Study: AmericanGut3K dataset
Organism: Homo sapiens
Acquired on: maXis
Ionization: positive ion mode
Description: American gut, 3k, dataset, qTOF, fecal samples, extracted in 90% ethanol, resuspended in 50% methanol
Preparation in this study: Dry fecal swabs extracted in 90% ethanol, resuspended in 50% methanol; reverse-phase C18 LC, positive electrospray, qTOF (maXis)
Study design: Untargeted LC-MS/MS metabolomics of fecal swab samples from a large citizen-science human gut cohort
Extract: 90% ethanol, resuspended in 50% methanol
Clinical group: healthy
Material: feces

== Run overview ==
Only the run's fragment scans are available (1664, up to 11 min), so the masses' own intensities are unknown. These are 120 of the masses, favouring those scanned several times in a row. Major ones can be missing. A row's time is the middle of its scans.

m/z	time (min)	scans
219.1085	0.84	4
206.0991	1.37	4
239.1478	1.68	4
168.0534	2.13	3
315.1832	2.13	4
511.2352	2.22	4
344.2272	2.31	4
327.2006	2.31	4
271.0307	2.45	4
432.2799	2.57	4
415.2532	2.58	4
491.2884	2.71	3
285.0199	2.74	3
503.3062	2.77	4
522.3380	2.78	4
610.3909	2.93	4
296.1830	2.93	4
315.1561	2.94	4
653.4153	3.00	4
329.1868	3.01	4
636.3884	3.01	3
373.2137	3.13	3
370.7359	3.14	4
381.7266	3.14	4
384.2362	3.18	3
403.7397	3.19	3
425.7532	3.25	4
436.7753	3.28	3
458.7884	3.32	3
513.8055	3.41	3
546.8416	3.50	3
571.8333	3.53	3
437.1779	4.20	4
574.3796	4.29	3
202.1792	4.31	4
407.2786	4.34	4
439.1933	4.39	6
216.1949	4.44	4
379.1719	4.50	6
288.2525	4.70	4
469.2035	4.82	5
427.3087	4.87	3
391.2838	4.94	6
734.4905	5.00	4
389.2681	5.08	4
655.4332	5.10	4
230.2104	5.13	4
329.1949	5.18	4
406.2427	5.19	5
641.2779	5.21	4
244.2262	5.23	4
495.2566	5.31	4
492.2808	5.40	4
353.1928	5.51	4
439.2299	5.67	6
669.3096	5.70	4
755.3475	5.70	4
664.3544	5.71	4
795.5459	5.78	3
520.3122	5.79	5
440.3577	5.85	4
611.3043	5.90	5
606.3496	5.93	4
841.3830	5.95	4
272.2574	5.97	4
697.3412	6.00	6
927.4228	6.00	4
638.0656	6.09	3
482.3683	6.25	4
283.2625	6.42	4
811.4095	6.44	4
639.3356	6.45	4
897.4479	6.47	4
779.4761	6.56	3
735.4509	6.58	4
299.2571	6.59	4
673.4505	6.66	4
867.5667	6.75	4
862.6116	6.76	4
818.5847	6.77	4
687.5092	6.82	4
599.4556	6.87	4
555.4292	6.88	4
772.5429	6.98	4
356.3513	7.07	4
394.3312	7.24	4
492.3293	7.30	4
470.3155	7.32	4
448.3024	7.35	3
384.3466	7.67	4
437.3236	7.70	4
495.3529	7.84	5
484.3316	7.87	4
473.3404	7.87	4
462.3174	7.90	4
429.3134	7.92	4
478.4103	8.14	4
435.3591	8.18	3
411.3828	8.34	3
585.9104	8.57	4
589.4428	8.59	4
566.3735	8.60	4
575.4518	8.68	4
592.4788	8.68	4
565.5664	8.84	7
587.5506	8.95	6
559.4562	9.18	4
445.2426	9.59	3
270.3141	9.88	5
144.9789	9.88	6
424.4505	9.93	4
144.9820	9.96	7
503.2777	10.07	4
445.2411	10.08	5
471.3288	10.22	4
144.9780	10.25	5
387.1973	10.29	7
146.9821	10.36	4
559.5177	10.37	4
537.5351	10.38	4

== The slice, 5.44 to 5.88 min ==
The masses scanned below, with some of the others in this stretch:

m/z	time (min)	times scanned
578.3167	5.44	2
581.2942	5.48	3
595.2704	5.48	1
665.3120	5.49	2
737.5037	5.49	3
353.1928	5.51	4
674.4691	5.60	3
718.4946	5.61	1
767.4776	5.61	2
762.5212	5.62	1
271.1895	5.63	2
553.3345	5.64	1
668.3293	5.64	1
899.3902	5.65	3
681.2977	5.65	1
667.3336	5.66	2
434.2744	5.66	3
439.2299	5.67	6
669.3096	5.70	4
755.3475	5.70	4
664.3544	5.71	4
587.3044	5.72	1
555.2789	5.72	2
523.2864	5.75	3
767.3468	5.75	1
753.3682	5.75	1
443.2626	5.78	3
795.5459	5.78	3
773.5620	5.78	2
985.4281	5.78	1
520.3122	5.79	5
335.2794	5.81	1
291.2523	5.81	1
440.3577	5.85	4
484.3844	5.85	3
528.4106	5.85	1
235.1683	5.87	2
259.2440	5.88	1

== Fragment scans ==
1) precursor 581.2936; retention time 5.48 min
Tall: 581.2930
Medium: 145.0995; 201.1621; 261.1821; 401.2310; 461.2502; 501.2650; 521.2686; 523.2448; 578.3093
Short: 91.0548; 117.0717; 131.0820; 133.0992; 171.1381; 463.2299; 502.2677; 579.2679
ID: Ion formula probably C30H45O11+. This scan alone may not settle the call.

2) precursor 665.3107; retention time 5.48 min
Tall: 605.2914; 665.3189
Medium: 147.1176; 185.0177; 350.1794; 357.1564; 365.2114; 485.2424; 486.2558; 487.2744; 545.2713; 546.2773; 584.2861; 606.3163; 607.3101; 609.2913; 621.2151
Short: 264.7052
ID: Precursor loses C2H4O2 to 605.2914. No confident formula. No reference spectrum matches.

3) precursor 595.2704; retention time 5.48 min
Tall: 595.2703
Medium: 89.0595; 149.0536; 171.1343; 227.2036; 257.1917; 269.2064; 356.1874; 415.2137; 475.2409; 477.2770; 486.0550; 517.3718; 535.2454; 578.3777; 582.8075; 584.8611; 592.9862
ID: Ion formula probably C28H44NaO12+. This scan alone may not settle the call.

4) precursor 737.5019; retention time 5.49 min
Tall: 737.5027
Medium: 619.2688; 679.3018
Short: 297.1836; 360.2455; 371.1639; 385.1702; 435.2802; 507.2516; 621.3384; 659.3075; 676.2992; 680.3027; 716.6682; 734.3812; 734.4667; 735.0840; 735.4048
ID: Ion formula probably C36H74NaO13+. This ion alone may not settle the call.

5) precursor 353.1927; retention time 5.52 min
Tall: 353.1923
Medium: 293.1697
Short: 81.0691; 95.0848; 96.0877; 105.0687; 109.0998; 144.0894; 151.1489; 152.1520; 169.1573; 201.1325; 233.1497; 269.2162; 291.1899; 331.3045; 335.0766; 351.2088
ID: Composition C17H30NaO6+; not identified further. This scan alone may not settle the call.

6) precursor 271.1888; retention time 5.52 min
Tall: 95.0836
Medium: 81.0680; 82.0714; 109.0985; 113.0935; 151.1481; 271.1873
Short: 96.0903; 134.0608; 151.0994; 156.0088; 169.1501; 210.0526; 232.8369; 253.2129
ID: Composition C15H27O4+; not identified further. This scan alone may not settle the call. Some main peaks are unassigned, so the spectrum may be mixed.

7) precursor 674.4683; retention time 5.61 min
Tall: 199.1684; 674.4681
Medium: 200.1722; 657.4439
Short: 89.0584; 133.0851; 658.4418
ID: [M+NH4]+ of C32H64O13, probably CCCCCCCCCC(=O)OCCOCCOCCOCCOCCOCCOCCOCCOCCOCCOCCO. Class: Fatty Acyls.
Chance of each structure for C32H64O13 [M+NH4]+:
CCCCCCCCCC(=O)OCCOCCOCCOCCOCCOCCOCCOCCOCCOCCOCCO (0.76)
other (0.24)
Annotated peaks:
674.4681: precursor
657.4439: C32H65O13+
199.1684: C12H23O2+ from *CCOC(=O)CCCCCCCCC
133.0851: C6H13O3+ from *CCOCCOCCO

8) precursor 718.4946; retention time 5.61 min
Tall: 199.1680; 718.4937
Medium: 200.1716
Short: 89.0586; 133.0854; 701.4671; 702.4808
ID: Tentatively CCCCCCCCCC(=O)OCCOCCOCCOCCOCCOCCOCCOCCOCCOCCOCCOCCO (C34H68O14, [M+NH4]+). Class: Fatty Acyls.
Chance of each structure for C34H68O14 [M+NH4]+:
CCCCCCCCCC(=O)OCCOCCOCCOCCOCCOCCOCCOCCOCCOCCOCCOCCO (0.63)
other (0.37)
Annotated peaks:
718.4937: precursor
701.4671: C34H69O14+
199.1680: C12H23O2+
133.0854: C6H13O3+
89.0586: C4H9O2+

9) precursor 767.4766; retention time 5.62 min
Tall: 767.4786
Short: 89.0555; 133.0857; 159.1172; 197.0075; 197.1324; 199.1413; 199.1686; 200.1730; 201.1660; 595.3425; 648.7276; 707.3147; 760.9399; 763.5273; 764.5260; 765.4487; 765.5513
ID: Ion formula probably C36H72NaO15+. This scan alone may not settle the call.

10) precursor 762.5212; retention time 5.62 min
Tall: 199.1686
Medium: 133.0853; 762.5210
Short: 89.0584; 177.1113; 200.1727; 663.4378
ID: [M+NH4]+ of C36H72O15, probably CCCCCCCCCC(=O)OCCOCCOCCOCCOCCOCCOCCOCCOCCOCCOCCOCCOCCO. Class: Fatty Acyls.
Chance of each structure for C36H72O15 [M+NH4]+:
CCCCCCCCCC(=O)OCCOCCOCCOCCOCCOCCOCCOCCOCCOCCOCCOCCOCCO (0.71)
other (0.29)
Annotated peaks:
762.5210: precursor
199.1686: C12H23O2+ from *CCOC(=O)CCCCCCCCC
177.1113: C8H17O4+ from *CCOCCOCCOCCO
133.0853: C6H13O3+ from *CCOCCOCCO

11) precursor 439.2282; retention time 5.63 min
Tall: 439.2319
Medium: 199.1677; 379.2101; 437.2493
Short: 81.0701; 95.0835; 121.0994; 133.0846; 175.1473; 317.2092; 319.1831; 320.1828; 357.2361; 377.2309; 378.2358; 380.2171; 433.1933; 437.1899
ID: Ion formula probably C21H36NaO8+. This scan alone may not settle the call.
Annotated peaks:
439.2319: precursor
377.2309: C20H34NaO5+
199.1677: C12H23O2+
175.1473: C13H19+
81.0701: C6H9+

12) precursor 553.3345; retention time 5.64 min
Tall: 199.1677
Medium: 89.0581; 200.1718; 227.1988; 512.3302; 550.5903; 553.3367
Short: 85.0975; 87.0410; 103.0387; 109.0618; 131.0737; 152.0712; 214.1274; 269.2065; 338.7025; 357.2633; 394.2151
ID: Small ions: 152.0712 C8H10NO2+, 103.0387 C4H7O3+. No confident formula. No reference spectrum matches.

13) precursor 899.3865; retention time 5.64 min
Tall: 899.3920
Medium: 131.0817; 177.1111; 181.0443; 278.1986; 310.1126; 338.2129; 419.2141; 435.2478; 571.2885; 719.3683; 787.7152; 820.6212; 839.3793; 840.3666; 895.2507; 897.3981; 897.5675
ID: Ion formula probably C41H64NaO20+. This scan alone may not settle the call.

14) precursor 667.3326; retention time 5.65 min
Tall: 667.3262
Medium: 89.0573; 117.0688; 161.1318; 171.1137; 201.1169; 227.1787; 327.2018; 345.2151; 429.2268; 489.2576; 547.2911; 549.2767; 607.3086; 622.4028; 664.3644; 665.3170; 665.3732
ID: Ion formula probably C32H52NaO13+. This scan alone may not settle the call.

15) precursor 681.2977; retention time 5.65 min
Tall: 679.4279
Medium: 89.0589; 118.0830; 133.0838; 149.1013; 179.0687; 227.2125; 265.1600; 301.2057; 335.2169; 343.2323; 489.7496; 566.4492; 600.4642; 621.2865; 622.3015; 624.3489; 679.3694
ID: Small ions: 89.0589 C4H9O2+. No confident formula. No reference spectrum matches.

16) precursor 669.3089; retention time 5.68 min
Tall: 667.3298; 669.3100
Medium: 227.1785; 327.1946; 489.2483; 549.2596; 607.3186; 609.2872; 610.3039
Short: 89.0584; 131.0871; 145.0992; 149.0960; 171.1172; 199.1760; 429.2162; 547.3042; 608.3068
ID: Ion formula probably C31H50NaO14+.

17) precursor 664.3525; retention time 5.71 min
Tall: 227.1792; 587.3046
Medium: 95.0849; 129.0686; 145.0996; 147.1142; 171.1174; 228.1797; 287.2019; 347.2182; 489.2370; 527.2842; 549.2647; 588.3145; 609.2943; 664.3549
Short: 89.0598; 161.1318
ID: Ion formula probably C31H54NO14+. This ion alone may not settle the call.
Annotated peaks:
664.3549: precursor
609.2943: C27H47NO14+•
588.3145: C29H48O12+•
587.3046: C29H47O12+
549.2647: C29H41O10+
527.2842: C27H43O10+
227.1792: C17H23+
171.1174: C13H15+
161.1318: C12H17+
129.0686: C10H9+
95.0849: C7H11+
89.0598: C4H9O2+

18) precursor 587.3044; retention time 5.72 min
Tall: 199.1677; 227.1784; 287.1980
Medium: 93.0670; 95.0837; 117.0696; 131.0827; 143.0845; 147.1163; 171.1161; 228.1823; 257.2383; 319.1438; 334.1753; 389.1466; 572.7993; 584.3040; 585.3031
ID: Small ions: 171.1161 C13H15+, 147.1163 C11H15+, 143.0845 C11H11+, 117.0696 C9H9+. No confident formula. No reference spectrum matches.

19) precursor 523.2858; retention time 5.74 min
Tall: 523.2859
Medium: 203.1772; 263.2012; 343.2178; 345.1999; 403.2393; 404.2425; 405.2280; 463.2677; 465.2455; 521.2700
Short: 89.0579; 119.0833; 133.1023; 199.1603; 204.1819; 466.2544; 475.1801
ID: Ion formula probably C26H44NaO9+. This scan alone may not settle the call.

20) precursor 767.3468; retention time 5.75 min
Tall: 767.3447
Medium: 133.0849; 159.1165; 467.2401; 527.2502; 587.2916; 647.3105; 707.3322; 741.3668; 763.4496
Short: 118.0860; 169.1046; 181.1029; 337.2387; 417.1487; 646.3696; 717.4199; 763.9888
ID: Ion formula probably C36H56NaO16+. This scan alone may not settle the call.

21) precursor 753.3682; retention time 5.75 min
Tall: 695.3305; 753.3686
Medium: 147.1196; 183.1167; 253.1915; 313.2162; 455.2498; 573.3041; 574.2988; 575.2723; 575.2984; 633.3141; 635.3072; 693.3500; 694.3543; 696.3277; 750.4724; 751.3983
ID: Ion formula probably C36H58NaO15+. This scan alone may not settle the call.
Annotated peaks:
753.3686: precursor
696.3277: C33H53NaO14+•
693.3500: C36H53O13+
635.3072: C33H47O12+
633.3141: C30H49O14+
575.2723: C27H43O13+
574.2988: C28H46O12+•
573.3041: C30H46NaO9+
455.2498: C20H39O11+
313.2162: C21H29O2+
183.1167: C14H15+

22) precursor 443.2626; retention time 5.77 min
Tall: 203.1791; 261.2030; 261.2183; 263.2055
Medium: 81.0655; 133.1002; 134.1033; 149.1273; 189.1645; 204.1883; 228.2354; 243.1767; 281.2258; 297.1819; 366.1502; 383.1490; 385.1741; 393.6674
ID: Ion formula probably C23H39O8+. Some main peaks are unassigned, so the spectrum may be mixed.

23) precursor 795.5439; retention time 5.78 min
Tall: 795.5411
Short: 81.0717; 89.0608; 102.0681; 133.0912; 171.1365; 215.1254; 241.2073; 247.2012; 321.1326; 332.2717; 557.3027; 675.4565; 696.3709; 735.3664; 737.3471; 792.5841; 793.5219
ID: Ion formula probably C39H80NaO14+. This ion alone may not settle the call.

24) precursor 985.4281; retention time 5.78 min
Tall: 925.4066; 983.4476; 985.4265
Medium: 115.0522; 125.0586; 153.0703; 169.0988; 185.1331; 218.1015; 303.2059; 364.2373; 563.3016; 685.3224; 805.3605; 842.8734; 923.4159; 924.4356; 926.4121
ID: Precursor loses C2H4O2 to 925.4066, C6H12O6 to 805.3605. No confident formula. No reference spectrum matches.

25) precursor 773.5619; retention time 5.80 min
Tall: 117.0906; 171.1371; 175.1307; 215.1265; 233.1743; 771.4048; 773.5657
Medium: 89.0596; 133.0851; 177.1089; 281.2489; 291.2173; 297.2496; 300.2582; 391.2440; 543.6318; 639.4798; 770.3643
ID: Ion formula probably C39H81O14+. This scan alone may not settle the call.

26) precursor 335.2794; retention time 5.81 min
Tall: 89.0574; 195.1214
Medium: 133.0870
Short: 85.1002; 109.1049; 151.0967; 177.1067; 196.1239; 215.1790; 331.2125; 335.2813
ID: Ion formula probably C18H39O5+. This spectrum alone may not be enough to confirm it.
Chance of each structure for C18H38O5 [M+H]+:
2-[2-[2-(2-decan-2-yloxyethoxy)ethoxy]ethoxy]ethanol, CCCCCCCCC(C)OCCOCCOCCOCCO (0.14)
2-[2-[2-(2-decoxyethoxy)ethoxy]ethoxy]ethanol, CCCCCCCCCCOCCOCCOCCOCCO (0.11)
other (0.75)
Annotated peaks:
335.2813: precursor
195.1214: C8H19O5+
85.1002: C6H13+

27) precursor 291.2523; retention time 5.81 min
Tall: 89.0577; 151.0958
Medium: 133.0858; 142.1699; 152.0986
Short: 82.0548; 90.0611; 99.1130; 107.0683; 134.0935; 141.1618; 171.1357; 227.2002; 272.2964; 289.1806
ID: Composition C16H35O4+; not identified further. This scan alone may not settle the call. Some main peaks are unassigned, so the spectrum may be mixed.

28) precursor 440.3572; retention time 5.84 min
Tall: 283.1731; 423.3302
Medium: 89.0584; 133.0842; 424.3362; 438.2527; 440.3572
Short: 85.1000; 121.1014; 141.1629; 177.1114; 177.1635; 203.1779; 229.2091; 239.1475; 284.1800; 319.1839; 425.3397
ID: Tentatively CCCCCCCCCCOCCOCCOCCOCCOCCOCCO or a related isomer (C22H46O7, [M+NH4]+). Class: Organooxygen compounds.
Annotated peaks:
440.3572: precursor
423.3302: C22H47O7+
283.1731: C12H27O7+
203.1779: C15H23+
177.1114: C8H17O4+
141.1629: C10H21+
85.1000: C6H13+

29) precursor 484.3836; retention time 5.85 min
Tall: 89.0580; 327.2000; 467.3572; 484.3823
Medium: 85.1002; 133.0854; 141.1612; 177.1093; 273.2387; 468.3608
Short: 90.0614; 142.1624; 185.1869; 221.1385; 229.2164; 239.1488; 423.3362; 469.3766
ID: C24H54NO8+; most likely C24H50O8 as [M+NH4]+. No structure assigned. This scan alone may not settle the call.
Chance of each structure for C24H50O8 [M+NH4]+:
CCCCCCCCCCOCCOCCOCCOCCOCCOCCOCCO (0.24)
CCCCCCCCCCC(O)COCCOCCOCCOCCOCCOCCO (0.04)
CCCCCC(CCCC)OCCOCCOCCOCCOCCOCCOCCO (0.03)
other (0.69)
Annotated peaks:
484.3823: precursor
467.3572: C24H51O8+
327.2000: C14H31O8+
239.1488: C10H23O6+
229.2164: C14H29O2+
221.1385: C10H21O5+
133.0854: C6H13O3+
85.1002: C6H13+

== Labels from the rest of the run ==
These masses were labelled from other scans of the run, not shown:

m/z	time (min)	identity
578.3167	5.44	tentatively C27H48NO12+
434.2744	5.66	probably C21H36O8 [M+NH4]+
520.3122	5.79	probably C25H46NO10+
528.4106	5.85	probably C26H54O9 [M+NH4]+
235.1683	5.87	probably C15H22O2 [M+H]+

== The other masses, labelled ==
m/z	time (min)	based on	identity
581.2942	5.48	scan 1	tentatively C30H45O11+
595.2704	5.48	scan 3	tentatively C28H44NaO12+
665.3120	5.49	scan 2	unlabelled
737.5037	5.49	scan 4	tentatively C36H74NaO13+
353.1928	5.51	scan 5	probably C17H30NaO6+
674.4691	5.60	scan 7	likely CCCCCCCCCC(=O)OCCOCCOCCOCCOCCOCCOCCOCCOCCOCCOCCO, C32H64O13 [M+NH4]+, usually a lab contaminant
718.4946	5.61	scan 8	tentatively CCCCCCCCCC(=O)OCCOCCOCCOCCOCCOCCOCCOCCOCCOCCOCCOCCO, C34H68O14 [M+NH4]+, usually a lab contaminant
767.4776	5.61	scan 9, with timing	probably [M+Na]+ of the molecule that gives 762.5212 (C36H72O15), usually a lab contaminant
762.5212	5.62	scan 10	likely CCCCCCCCCC(=O)OCCOCCOCCOCCOCCOCCOCCOCCOCCOCCOCCOCCOCCO, C36H72O15 [M+NH4]+, usually a lab contaminant
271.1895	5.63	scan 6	probably C15H27O4+ (the spectrum may be mixed)
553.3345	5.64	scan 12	unlabelled
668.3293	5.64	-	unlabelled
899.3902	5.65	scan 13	tentatively C41H64NaO20+
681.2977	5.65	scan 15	unlabelled
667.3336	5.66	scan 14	tentatively C32H52NaO13+
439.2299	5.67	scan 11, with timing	probably [M+Na]+ of the molecule that gives 434.2744 (C21H36O8)
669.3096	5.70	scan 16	tentatively C31H50NaO14+
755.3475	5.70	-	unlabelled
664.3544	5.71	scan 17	tentatively C31H54NO14+
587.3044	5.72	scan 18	unlabelled
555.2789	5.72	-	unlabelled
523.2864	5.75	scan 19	tentatively C26H44NaO9+
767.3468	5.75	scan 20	tentatively C36H56NaO16+
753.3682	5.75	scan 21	tentatively C36H58NaO15+
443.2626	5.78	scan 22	tentatively C23H39O8+ (the spectrum may be mixed)
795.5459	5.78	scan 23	tentatively C39H80NaO14+
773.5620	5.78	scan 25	tentatively C39H81O14+
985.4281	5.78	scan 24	unlabelled
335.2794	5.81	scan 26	tentatively C18H39O5+
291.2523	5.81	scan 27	probably C16H35O4+ (the spectrum may be mixed)
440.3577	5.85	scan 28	tentatively CCCCCCCCCCOCCOCCOCCOCCOCCOCCO or an isomer, C22H46O7 [M+NH4]+, usually a lab contaminant
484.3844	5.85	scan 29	probably C24H50O8 [M+NH4]+
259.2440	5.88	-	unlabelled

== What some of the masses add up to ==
- At 5.62 min, 2 masses probably come from one molecule, likely CCCCCCCCCC(=O)OCCOCCOCCOCCOCCOCCOCCOCCOCCOCCOCCOCCOCCO (C36H72O15), usually a lab contaminant: 762.5212 [M+NH4]+ and 767.4776 [M+Na]+.
- At 5.66 min, 2 masses probably come from one molecule, C21H36O8: 434.2744 [M+NH4]+ and 439.2299 [M+Na]+.